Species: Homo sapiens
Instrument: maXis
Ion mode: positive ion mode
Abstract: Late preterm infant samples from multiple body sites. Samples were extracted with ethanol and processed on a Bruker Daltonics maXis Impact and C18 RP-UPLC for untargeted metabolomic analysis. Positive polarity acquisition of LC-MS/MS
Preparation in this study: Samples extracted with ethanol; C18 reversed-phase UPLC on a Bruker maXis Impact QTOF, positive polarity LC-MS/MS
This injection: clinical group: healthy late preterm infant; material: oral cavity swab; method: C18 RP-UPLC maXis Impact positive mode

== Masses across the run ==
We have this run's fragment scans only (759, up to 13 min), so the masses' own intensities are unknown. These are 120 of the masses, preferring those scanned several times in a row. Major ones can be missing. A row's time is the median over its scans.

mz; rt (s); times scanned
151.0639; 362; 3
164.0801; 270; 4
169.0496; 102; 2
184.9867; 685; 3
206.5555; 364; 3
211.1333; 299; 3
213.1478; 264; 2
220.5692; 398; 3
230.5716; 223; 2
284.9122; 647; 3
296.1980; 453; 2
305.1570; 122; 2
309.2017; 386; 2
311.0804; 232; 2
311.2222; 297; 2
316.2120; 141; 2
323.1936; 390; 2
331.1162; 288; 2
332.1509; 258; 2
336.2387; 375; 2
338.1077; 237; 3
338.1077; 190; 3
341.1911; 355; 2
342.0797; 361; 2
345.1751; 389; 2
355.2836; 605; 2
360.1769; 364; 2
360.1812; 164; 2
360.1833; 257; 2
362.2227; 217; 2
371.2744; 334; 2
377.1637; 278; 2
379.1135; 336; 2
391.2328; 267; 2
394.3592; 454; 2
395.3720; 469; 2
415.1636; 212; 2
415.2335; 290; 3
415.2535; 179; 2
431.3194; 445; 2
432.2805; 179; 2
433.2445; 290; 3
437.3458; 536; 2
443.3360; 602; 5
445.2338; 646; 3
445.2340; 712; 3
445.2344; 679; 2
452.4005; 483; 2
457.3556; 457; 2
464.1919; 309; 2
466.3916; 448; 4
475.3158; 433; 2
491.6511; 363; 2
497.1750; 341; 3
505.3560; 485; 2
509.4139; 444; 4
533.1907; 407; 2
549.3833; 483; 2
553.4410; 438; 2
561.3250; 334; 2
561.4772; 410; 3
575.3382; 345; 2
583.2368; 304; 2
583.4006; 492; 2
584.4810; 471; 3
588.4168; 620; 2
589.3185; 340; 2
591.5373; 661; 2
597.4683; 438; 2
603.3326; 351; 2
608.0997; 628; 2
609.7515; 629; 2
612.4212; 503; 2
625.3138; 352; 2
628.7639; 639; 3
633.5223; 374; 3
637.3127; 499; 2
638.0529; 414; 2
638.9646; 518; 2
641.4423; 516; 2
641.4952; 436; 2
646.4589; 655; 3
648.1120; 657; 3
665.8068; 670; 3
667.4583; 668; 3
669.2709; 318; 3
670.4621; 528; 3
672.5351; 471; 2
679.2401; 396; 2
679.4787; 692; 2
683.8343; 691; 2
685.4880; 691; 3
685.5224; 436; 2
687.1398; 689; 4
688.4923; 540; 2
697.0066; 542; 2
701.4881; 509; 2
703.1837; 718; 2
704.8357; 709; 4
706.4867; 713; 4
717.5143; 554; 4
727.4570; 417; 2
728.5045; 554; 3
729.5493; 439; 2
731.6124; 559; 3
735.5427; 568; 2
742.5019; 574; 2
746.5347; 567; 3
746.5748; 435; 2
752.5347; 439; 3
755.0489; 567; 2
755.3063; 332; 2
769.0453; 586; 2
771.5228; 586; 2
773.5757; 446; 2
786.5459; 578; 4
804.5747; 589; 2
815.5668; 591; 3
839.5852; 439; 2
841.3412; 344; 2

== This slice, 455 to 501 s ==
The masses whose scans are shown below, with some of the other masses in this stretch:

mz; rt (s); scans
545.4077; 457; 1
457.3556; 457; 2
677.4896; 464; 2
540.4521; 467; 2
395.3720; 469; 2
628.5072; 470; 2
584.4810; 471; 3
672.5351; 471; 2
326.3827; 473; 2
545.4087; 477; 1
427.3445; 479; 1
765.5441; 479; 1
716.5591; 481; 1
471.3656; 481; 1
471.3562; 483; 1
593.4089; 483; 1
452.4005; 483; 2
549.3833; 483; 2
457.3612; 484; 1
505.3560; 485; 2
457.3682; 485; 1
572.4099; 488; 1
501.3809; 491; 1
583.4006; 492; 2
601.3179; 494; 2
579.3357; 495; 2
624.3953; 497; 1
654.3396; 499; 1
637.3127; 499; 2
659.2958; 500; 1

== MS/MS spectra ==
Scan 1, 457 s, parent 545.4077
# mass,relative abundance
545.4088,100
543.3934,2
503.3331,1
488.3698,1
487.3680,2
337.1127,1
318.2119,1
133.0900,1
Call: Best ion formula, uncertain: C28H58NaO8+. Another ion of the same compound would help confirm this.

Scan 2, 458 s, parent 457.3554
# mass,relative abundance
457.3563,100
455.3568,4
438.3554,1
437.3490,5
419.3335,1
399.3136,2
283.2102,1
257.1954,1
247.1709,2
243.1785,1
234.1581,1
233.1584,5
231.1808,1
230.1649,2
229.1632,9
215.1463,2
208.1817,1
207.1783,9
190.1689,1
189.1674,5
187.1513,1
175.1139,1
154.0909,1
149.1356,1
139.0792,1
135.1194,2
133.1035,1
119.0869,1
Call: Best ion formula, uncertain: C24H50NaO6+. Another ion of the same compound would help confirm this.

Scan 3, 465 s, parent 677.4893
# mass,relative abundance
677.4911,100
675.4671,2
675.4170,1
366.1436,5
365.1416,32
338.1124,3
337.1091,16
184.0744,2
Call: Best ion formula, uncertain: C34H70NaO11+. Another ion of the same compound would help confirm this. Confidence 0.53.

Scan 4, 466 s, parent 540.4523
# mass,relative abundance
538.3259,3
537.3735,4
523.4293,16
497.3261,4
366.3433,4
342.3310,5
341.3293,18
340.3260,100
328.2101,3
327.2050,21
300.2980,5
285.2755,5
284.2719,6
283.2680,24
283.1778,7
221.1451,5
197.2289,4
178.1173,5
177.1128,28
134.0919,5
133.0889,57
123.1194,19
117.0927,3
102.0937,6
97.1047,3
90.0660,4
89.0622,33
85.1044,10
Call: Best ion formula, uncertain: C28H62NO8+. This scan alone may not settle the call.

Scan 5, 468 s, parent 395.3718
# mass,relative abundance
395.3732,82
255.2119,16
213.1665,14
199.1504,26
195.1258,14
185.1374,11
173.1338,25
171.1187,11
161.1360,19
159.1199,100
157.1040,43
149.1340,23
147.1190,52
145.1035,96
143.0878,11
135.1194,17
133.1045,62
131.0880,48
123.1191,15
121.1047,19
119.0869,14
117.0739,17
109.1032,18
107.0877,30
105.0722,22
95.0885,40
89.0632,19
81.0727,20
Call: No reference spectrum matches. No confident formula. Small ions: 149.1340 C11H17+, 109.1032 C8H13+.

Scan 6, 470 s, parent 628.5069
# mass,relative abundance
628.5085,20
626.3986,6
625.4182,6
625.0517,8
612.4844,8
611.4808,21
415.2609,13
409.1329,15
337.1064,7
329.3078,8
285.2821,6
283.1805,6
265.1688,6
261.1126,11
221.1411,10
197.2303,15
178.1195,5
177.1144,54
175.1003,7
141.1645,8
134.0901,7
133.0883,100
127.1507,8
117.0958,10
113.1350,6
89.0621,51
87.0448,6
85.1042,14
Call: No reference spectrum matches. No confident formula. Mass differences fit NH3 to 611.4808. Small ions: 141.1645 C10H21+, 87.0448 C4H7O2+.

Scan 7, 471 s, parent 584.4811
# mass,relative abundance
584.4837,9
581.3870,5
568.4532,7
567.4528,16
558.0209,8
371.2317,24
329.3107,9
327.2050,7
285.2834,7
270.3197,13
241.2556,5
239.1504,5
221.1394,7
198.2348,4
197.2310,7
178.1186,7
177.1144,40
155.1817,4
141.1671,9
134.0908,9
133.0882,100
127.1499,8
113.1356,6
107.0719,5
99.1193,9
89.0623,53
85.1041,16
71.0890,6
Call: Best ion formula, uncertain: C30H66NO9+. This scan alone may not settle the call. Confidence 0.68.
Peak formulas, by exact mass:
m/z 107.0719 C4H11O3+
m/z 127.1499 C9H19+
m/z 221.1394 C10H21O5+
m/z 239.1504 C10H23O6+
m/z 241.2556 C16H33O+
m/z 327.2050 C14H31O8+
m/z 371.2317 C16H35O9+
m/z 567.4528 C30H63O9+

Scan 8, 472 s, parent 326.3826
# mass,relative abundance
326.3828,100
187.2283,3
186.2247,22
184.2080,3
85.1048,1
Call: The ion is C22H48N+. This scan alone may not settle the call.

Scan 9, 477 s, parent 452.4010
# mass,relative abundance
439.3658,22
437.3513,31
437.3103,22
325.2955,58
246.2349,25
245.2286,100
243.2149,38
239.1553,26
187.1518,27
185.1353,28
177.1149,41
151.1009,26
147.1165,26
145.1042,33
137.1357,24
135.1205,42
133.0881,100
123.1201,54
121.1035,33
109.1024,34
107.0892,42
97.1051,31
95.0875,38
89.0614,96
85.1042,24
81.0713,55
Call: The ion is C24H54NO6+. This scan alone may not settle the call.

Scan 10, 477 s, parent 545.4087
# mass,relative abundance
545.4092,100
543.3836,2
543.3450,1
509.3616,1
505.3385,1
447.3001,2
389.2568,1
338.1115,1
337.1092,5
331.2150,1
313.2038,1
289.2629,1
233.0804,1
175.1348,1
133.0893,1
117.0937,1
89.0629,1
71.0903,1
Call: Best ion formula, uncertain: C28H58NaO8+. Another ion of the same compound would help confirm this.

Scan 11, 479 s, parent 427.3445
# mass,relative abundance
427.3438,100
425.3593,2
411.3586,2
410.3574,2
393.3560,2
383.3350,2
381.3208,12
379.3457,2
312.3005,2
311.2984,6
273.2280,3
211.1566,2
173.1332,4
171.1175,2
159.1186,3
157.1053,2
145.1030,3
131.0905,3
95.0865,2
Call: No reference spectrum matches. No confident formula. Mass differences fit H2S to 393.3560. Small ions: 95.0865 C7H11+.

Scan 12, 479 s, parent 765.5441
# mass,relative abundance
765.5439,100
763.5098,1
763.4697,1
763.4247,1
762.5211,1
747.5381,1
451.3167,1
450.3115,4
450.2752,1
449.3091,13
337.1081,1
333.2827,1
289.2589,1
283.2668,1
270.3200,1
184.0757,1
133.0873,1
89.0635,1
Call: Best ion formula, uncertain: C42H79NaO8P+. Another ion of the same compound would help confirm this.

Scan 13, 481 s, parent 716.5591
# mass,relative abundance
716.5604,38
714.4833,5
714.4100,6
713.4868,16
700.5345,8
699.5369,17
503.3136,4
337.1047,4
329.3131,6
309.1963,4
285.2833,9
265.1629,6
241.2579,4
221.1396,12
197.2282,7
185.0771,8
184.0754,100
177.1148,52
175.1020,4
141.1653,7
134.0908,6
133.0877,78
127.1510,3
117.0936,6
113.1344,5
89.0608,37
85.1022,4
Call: ether phosphatidylcholine; PC O-32:2; C40H78NO7P; [M+H]+.
Peak formulas, by exact mass:
m/z 113.1344 C8H17+
m/z 141.1653 C10H21+
m/z 197.2282 C14H29+
m/z 699.5369 C40H76O7P+
m/z 700.5345 C39H75NO7P+
m/z 716.5604 C40H79NO7P+ (precursor)

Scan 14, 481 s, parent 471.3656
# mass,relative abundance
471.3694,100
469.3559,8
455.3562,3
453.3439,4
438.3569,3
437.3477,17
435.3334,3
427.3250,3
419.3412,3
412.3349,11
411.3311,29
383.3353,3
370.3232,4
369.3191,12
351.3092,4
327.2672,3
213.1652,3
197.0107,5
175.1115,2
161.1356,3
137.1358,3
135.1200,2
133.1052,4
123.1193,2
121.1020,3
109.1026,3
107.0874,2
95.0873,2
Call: Best ion formula, uncertain: C27H51O6+. This scan alone may not settle the call.

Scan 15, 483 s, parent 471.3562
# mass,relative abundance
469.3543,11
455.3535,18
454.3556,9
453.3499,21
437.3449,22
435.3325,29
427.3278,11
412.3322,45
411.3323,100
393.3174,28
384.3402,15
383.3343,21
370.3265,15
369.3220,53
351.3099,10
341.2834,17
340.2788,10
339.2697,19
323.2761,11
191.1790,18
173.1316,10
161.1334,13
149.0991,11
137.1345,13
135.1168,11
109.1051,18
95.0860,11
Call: Best ion formula, uncertain: C29H47N2O3+. This scan alone may not settle the call. Confidence 0.74.
Peak formulas, by exact mass:
m/z 95.0860 C7H11+
m/z 135.1168 C10H15+
m/z 137.1345 C10H17+
m/z 161.1334 C12H17+
m/z 173.1316 C13H17+
m/z 191.1790 C14H23+
m/z 323.2761 C24H35+
m/z 339.2697 C24H35O+
m/z 383.3343 C27H43O+
m/z 393.3174 C28H41O+
m/z 427.3278 C27H43N2O2+
m/z 453.3499 C29H45N2O2+

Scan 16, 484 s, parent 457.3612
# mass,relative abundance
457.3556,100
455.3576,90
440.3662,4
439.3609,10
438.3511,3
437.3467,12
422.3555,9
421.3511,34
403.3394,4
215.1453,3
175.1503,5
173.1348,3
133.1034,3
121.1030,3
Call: Best ion formula, uncertain: C30H47O3+. The selected precursor is its M+2 isotope peak. Confidence 0.78.

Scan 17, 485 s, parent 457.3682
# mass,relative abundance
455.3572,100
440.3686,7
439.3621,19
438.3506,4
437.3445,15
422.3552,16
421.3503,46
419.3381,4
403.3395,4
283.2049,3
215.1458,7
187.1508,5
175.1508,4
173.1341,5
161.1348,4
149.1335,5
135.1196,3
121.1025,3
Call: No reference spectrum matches. No confident formula. Mass differences fit 2 H2O to 421.3503. Small ions: 149.1335 C11H17+.

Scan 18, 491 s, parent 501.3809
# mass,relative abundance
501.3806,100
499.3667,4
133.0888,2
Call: Best ion formula, uncertain: C26H54NaO7+. Another ion of the same compound would help confirm this.

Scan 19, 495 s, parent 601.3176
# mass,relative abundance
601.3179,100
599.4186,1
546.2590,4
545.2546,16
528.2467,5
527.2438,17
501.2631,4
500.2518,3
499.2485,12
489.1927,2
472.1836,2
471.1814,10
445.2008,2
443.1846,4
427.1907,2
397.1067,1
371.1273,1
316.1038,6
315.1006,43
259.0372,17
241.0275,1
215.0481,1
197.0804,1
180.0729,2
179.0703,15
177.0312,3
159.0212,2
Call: C28H51NaO10P+; most likely C28H51O10P as [M+Na]+. No structure assigned. This scan alone may not settle the call. Confidence 0.75.
Peak formulas, by exact mass:
m/z 471.1814 C20H33NaO9P+
m/z 527.2438 C24H41NaO9P+
m/z 545.2546 C24H43NaO10P+
m/z 601.3179 C28H51NaO10P+ (precursor)

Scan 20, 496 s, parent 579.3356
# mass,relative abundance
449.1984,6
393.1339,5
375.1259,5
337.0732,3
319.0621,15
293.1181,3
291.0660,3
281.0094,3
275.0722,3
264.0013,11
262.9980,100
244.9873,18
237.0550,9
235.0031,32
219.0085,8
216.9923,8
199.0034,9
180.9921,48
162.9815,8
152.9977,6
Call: Comes out with scan 19, and together they fit one molecule, C28H51O10P, as [M+Na]+ there and [M+H]+ here. That would make the ion C28H52O10P+.

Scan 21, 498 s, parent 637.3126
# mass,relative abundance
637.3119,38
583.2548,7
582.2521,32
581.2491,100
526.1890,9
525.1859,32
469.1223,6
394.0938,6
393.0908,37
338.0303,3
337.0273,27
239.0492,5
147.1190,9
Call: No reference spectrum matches. Candidate ion formulas, none certain: C29H49O15+, score 0.11. Mass differences fit C4H8 to 581.2491.

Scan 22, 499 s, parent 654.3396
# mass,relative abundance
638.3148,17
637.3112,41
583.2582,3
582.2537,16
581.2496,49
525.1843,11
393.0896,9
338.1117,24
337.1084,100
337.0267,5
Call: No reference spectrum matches. Candidate ion formulas, none certain: C35H48N3O9+, score 0.24; C40H48NO7+, score 0.10. Mass differences fit NH3 to 637.3112.

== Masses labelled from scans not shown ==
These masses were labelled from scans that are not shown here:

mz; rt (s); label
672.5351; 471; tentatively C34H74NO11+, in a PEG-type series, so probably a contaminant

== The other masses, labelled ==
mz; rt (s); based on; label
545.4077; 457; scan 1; tentatively C28H58NaO8+
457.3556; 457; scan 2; tentatively C24H50NaO6+
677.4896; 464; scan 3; tentatively C34H70NaO11+
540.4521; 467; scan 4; tentatively C28H62NO8+, in a PEG-type series, so probably a contaminant
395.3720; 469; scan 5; unknown
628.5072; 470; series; probably an ethoxylated polymer, one of a series 44.026 Da apart in neutral mass
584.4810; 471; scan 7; tentatively C30H66NO9+, in a PEG-type series, so probably a contaminant
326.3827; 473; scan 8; probably C22H48N+
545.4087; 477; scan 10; tentatively C28H58NaO8+
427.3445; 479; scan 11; unknown
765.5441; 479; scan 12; tentatively C42H79NaO8P+
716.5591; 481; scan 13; PC O-32:2, C40H78NO7P [M+H]+, though it lies in a PEG-type series
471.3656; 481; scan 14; tentatively C27H51O6+
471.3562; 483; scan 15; tentatively C29H47N2O3+
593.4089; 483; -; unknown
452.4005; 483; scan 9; probably C24H54NO6+
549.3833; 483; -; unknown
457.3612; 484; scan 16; perhaps an isotope peak of C30H47O3+
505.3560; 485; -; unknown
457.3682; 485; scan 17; unknown
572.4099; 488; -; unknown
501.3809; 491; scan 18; tentatively C26H54NaO7+
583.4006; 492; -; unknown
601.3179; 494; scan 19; probably C28H51O10P [M+Na]+
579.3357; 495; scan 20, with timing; probably [M+H]+ of the molecule that gives 601.3179 (C28H51O10P)
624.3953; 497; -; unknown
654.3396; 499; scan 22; unknown
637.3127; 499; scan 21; unknown
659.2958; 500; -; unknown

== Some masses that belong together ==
- At 494 s, 2 masses probably come from one molecule, C28H51O10P: 601.3179 [M+Na]+ and 579.3357 [M+H]+.